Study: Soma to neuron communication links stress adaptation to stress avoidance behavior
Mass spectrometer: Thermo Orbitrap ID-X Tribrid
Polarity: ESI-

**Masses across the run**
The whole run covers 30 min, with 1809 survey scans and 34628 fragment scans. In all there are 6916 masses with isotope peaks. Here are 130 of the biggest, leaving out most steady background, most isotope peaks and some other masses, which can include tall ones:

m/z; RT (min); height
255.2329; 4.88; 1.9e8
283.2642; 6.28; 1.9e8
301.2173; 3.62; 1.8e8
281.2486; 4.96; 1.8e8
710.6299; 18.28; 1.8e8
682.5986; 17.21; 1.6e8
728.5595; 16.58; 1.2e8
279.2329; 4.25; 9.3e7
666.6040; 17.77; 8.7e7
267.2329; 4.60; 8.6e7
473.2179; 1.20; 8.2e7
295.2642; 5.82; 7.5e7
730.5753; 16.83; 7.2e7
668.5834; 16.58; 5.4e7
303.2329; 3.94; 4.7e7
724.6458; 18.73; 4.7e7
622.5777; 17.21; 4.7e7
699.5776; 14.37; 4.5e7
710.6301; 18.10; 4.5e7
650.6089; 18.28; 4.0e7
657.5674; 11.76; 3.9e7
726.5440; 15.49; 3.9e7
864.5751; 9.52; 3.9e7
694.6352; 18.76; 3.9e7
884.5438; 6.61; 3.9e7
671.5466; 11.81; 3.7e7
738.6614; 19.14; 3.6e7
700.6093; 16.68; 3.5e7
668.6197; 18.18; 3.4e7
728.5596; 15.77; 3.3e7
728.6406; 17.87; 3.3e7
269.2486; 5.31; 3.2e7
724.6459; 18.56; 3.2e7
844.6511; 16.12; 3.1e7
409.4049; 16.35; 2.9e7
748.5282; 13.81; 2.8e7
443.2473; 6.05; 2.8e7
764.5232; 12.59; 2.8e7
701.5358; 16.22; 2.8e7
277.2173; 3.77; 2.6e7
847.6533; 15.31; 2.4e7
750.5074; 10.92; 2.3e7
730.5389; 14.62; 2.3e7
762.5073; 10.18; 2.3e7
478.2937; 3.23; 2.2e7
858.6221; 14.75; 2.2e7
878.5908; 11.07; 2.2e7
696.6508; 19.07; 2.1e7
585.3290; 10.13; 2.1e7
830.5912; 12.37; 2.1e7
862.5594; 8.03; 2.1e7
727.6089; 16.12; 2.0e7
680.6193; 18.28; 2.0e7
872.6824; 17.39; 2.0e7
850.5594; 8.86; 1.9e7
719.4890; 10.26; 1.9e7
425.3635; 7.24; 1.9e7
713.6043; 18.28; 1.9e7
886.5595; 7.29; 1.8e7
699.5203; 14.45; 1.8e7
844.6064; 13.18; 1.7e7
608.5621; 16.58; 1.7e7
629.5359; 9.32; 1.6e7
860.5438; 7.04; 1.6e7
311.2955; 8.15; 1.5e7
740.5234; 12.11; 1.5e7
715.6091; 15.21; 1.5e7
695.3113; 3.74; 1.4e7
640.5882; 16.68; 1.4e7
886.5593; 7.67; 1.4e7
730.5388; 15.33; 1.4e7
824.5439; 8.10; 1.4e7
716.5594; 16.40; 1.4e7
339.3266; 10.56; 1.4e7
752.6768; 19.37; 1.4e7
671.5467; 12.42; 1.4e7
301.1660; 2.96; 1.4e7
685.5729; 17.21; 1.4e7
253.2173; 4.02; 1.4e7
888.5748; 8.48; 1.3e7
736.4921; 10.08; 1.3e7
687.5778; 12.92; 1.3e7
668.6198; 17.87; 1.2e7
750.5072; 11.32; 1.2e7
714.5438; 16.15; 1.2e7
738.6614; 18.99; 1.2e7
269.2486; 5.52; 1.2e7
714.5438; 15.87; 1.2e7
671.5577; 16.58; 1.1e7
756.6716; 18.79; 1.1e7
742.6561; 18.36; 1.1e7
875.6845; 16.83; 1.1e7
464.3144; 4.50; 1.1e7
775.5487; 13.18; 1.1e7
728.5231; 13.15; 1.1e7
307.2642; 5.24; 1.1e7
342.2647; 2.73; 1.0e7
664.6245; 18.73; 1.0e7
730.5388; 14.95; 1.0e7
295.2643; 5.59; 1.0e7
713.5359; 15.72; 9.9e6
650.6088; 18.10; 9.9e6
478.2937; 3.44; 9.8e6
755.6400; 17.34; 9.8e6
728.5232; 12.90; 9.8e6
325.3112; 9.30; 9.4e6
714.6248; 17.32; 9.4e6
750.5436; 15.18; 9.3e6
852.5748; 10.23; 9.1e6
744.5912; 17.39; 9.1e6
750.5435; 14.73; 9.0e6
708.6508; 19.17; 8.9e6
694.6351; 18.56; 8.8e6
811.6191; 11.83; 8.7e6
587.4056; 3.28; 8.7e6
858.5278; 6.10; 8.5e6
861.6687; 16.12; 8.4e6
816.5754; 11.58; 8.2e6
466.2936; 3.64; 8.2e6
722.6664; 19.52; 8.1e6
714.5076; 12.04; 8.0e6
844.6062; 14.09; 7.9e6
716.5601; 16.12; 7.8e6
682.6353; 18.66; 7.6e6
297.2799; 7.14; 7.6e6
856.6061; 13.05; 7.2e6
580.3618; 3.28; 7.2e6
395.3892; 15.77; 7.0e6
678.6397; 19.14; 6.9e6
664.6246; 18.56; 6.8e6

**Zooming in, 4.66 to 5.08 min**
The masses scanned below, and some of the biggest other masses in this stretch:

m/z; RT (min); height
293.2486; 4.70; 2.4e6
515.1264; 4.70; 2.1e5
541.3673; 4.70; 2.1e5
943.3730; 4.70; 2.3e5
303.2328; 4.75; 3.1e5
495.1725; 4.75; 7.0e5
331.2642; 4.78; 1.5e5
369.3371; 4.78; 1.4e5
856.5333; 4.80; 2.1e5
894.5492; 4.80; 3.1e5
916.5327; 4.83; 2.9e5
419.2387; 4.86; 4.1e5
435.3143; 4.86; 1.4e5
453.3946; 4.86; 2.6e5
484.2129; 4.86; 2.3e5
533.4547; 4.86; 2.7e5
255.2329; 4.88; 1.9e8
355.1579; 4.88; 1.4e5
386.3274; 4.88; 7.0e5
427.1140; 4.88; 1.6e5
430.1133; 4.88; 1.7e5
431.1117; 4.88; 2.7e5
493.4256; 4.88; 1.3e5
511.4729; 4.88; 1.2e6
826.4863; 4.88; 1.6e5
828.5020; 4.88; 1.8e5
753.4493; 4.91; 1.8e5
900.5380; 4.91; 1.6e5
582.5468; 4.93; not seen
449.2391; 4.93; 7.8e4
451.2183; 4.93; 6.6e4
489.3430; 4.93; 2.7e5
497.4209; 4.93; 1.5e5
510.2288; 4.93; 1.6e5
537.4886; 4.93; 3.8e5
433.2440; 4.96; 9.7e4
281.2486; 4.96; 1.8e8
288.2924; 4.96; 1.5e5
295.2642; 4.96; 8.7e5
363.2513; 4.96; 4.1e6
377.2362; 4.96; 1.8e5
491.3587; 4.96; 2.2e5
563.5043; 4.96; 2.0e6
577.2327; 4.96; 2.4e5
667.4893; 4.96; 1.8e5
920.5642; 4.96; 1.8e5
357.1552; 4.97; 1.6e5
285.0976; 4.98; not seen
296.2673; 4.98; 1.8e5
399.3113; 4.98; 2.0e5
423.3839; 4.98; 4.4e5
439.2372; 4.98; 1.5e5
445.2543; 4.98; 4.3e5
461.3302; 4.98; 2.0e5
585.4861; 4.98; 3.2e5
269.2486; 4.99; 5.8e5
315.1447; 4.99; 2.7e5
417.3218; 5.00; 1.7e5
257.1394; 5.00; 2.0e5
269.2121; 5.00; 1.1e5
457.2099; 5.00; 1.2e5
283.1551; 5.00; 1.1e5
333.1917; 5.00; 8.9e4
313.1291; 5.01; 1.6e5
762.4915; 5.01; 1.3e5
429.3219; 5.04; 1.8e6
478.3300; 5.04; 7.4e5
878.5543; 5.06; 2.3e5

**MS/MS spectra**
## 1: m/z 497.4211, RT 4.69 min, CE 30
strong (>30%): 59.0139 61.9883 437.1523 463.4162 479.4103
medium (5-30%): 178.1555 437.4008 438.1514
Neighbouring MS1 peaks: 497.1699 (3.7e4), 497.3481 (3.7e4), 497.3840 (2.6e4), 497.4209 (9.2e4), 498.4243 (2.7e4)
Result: Precursor loses H2O to 479.4103. Best ion formula, uncertain: C30H57O5-. The spectrum may be mixed.

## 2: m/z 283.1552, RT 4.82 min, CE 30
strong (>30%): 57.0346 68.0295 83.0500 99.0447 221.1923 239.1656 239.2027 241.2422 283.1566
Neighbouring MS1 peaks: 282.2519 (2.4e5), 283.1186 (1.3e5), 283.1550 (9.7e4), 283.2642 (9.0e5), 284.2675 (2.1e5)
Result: Composition C15H23O5-; not identified further. Estimated probability 0.98.

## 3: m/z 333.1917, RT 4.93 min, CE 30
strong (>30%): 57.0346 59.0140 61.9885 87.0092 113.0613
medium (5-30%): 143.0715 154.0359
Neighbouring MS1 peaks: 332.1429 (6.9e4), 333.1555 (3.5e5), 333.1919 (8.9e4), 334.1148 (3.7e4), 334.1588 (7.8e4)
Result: Composition C16H29O7-; not identified further. This ion alone may not settle the call. Estimated probability 0.95.

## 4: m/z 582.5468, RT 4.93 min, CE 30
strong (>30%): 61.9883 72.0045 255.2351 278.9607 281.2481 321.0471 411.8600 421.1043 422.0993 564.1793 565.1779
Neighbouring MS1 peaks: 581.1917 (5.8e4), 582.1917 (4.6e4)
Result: Best ion formula, uncertain: C36H72NO4-. Some main peaks are unassigned, so the spectrum may be mixed.

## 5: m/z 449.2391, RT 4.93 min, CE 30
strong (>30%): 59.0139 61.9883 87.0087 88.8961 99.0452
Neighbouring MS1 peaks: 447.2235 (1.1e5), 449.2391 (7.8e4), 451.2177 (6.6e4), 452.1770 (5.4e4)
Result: Composition C21H37O10-; not identified further. This ion alone may not settle the call. Estimated probability 0.94.

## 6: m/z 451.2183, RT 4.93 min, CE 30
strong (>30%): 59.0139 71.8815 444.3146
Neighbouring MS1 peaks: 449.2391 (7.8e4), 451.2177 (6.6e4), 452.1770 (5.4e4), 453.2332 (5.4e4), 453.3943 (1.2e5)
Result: Composition C20H35O11-; not identified further. This ion alone may not settle the call.

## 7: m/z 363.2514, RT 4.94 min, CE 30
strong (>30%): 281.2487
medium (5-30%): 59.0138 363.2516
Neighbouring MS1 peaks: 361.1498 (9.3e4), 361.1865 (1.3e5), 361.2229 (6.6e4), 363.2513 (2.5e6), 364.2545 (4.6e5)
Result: Composition C20H36NaO4-; not identified further. This ion alone may not settle the call. Estimated probability 0.95.

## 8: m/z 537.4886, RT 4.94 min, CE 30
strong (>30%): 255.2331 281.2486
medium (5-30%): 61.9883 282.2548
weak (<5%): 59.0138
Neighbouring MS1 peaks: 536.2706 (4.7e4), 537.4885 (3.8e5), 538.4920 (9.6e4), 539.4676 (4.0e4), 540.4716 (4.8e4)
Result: Composition C34H65O4-; not identified further. Estimated probability 0.99. Class: Fatty Acyls.

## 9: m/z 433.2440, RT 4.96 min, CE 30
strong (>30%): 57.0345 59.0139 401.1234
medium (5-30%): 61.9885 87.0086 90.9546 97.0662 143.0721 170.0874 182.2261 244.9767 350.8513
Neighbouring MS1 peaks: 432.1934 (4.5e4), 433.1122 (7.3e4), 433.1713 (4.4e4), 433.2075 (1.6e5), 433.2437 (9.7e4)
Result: Composition C21H37O9-; not identified further. This ion alone may not settle the call. Estimated probability 0.91.

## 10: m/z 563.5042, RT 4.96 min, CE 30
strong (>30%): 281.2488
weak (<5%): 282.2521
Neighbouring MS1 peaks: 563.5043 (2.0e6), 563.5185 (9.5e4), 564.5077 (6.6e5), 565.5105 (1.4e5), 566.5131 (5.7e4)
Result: Composition C36H67O4-; not identified further. Estimated probability 0.99. Class: Fatty Acyls.

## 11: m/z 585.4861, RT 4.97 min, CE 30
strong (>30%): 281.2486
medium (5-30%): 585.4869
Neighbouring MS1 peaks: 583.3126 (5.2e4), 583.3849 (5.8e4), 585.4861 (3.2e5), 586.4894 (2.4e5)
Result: Composition C36H66NaO4-; not identified further. This ion alone may not settle the call. Estimated probability 0.92.

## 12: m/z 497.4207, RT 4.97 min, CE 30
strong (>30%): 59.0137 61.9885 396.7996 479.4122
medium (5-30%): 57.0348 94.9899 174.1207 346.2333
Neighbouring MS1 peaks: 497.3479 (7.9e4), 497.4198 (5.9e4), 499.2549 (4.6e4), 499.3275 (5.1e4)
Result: Best ion formula, uncertain: C30H57O5-. Some main peaks are unassigned, so the spectrum may be mixed. The spectrum may be mixed.

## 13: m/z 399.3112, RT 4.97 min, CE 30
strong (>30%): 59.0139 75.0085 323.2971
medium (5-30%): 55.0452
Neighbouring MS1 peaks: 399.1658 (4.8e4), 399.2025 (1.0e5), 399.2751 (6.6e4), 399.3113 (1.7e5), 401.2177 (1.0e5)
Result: Composition C23H43O5-; not identified further. Estimated probability 0.94.

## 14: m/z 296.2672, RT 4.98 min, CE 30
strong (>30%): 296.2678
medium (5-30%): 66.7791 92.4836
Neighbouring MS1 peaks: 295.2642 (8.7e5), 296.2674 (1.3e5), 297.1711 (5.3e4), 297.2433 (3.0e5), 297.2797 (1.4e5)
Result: Best ion formula, uncertain: C19H35O2-. The selected precursor is its M+1 isotope peak.

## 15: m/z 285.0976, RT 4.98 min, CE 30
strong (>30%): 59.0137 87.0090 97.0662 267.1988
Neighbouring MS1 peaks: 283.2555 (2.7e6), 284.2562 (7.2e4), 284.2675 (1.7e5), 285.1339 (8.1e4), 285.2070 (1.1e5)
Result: Best ion formula, uncertain: C13H17O7-. Estimated probability 0.62.

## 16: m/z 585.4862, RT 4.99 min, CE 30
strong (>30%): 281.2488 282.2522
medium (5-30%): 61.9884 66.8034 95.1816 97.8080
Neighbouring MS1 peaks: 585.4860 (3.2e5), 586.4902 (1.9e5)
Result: Composition C36H66NaO4-; not identified further. This ion alone may not settle the call.

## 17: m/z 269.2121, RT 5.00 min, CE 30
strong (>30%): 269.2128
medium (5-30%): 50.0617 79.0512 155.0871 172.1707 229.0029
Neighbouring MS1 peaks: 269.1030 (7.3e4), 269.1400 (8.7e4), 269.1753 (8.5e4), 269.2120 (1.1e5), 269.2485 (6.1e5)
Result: Best ion formula, uncertain: C16H29O3-. This scan alone may not settle the call. The spectrum may be mixed.

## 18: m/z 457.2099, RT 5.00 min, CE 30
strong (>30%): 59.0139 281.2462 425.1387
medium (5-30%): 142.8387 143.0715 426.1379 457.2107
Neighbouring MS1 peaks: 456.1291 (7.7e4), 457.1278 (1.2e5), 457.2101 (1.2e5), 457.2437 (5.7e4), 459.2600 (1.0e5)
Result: No formula scored well. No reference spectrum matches. The spectrum may be mixed.

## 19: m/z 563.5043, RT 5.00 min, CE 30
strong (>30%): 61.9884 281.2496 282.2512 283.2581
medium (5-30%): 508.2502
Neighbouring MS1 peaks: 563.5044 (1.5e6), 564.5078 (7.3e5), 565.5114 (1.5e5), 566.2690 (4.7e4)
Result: Composition C36H67O4-; not identified further. Some main peaks are unassigned, so the spectrum may be mixed.

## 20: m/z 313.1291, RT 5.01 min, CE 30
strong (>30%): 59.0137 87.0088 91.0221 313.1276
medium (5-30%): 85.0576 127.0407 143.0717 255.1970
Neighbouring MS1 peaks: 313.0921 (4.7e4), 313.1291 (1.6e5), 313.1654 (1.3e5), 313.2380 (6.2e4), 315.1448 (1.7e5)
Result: Best ion formula, uncertain: C15H21O7-. This scan alone may not settle the call. Estimated probability 0.82. The spectrum may be mixed.

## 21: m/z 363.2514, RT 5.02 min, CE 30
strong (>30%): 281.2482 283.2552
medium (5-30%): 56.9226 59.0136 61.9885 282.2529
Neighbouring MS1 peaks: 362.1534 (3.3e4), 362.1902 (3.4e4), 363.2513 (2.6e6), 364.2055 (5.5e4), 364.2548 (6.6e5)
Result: Best ion formula, uncertain: C20H36NaO4-. This ion alone may not settle the call. Some main peaks are unassigned, so the spectrum may be mixed.

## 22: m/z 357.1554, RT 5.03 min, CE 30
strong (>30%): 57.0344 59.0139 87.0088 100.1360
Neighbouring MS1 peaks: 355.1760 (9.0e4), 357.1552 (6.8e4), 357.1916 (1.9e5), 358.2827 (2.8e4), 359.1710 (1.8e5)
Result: Best ion formula, uncertain: C17H25O8-. Estimated probability 0.62. The spectrum may be mixed.

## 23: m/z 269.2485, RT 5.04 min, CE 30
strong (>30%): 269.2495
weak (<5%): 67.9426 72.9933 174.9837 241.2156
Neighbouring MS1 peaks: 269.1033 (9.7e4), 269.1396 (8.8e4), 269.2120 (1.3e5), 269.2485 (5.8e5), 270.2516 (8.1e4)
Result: Best ion formula, uncertain: C17H33O2-.

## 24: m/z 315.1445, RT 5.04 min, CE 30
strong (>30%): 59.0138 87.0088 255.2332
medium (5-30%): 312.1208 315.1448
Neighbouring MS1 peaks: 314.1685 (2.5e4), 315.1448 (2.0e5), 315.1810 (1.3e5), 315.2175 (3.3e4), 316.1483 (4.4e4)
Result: Best ion formula, uncertain: C15H23O7-. This scan alone may not settle the call. Estimated probability 0.84.

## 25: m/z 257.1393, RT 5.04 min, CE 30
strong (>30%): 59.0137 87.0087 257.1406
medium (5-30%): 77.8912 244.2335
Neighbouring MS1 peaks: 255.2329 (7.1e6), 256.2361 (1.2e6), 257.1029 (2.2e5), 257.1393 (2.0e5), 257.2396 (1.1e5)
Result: Best ion formula, uncertain: C13H21O5-. Estimated probability 0.89. The spectrum may be mixed.

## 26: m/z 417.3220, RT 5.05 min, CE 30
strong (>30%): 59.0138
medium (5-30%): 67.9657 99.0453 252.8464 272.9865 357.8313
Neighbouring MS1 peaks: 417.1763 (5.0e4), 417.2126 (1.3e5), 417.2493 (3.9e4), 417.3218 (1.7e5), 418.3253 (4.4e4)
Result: Best ion formula, uncertain: C23H45O6-. Estimated probability 0.76. The spectrum may be mixed.

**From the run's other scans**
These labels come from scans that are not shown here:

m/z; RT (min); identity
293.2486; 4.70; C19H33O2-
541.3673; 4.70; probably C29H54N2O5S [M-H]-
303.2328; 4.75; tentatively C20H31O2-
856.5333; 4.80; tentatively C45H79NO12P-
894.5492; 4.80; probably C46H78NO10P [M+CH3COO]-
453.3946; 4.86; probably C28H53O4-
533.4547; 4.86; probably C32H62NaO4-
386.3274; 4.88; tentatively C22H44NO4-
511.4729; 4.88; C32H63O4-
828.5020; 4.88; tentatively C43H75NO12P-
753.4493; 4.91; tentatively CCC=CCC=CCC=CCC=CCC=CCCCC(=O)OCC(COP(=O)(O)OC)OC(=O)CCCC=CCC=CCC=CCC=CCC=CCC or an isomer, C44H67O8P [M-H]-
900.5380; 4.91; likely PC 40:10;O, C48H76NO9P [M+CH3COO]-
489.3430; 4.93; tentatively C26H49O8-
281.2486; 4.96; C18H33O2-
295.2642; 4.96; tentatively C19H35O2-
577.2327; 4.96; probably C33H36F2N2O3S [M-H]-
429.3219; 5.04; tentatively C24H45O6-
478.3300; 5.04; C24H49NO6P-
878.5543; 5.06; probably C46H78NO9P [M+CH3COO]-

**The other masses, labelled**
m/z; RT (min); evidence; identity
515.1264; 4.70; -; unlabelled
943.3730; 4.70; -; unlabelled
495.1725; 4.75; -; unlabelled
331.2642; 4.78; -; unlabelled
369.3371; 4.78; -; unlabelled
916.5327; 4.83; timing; probably [M-H+CH3COONa]- of the molecule that gives 894.5492 (C46H78NO10P)
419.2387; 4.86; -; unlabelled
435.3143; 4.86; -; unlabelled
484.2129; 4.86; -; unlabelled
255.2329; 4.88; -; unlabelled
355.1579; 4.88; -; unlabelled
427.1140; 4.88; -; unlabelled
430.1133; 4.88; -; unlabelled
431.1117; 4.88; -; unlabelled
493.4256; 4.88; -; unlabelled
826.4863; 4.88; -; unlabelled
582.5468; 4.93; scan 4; tentatively C36H72NO4- (the spectrum may be mixed) (not in the survey scan, so doubtful)
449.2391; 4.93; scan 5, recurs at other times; probably C21H37O10- (perhaps background, or a peak's tail)
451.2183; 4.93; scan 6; probably C20H35O11-
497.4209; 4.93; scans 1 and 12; tentatively C30H57O5- (the spectrum may be mixed)
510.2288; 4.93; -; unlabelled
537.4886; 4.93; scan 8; C34H65O4-
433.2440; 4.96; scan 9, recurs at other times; probably C21H37O9- (perhaps background, or a peak's tail)
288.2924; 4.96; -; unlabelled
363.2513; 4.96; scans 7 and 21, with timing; probably [M-H+CH3COONa]- of the molecule that gives 281.2486 (C18H34O2)
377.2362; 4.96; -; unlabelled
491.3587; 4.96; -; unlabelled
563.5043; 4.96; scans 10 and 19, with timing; probably [2M-H]- of the molecule that gives 281.2486 (C18H34O2)
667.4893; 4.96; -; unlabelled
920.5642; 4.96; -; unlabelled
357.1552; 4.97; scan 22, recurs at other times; tentatively C17H25O8- (the spectrum may be mixed) (perhaps background, or a peak's tail)
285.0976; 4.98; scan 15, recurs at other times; tentatively C13H17O7- (not in the survey scan, so doubtful) (perhaps background, or a peak's tail)
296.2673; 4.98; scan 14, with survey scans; probably an isotope peak of 295.2642
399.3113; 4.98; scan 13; C23H43O5-
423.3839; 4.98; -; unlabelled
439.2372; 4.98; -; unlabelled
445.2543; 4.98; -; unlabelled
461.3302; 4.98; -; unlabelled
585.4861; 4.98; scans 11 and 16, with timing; probably [2M+Na-2H]- of the molecule that gives 281.2486 (C18H34O2)
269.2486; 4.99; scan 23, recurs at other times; tentatively C17H33O2- (perhaps background, or a peak's tail)
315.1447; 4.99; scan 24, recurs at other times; tentatively C15H23O7- (perhaps background, or a peak's tail)
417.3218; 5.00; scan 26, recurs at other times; tentatively C23H45O6- (the spectrum may be mixed) (perhaps background, or a peak's tail)
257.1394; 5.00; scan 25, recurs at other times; tentatively C13H21O5- (the spectrum may be mixed) (perhaps background, or a peak's tail)
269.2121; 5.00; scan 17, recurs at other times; tentatively C16H29O3- (the spectrum may be mixed) (perhaps background, or a peak's tail)
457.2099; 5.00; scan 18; unlabelled
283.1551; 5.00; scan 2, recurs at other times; C15H23O5- (perhaps background, or a peak's tail)
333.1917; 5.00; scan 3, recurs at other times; probably C16H29O7- (perhaps background, or a peak's tail)
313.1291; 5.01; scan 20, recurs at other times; tentatively C15H21O7- (the spectrum may be mixed) (perhaps background, or a peak's tail)
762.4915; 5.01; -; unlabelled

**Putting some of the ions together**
- At 4.80 min, 2 masses probably come from one molecule, C46H78NO10P: 894.5492 [M+CH3COO]- and 916.5327 [M-H+CH3COONa]-.
- At 4.96 min, 4 masses probably come from one molecule, C18H34O2: 281.2486 [M-H]-, 363.2513 [M-H+CH3COONa]-, 563.5043 [2M-H]- and 585.4861 [2M+Na-2H]-.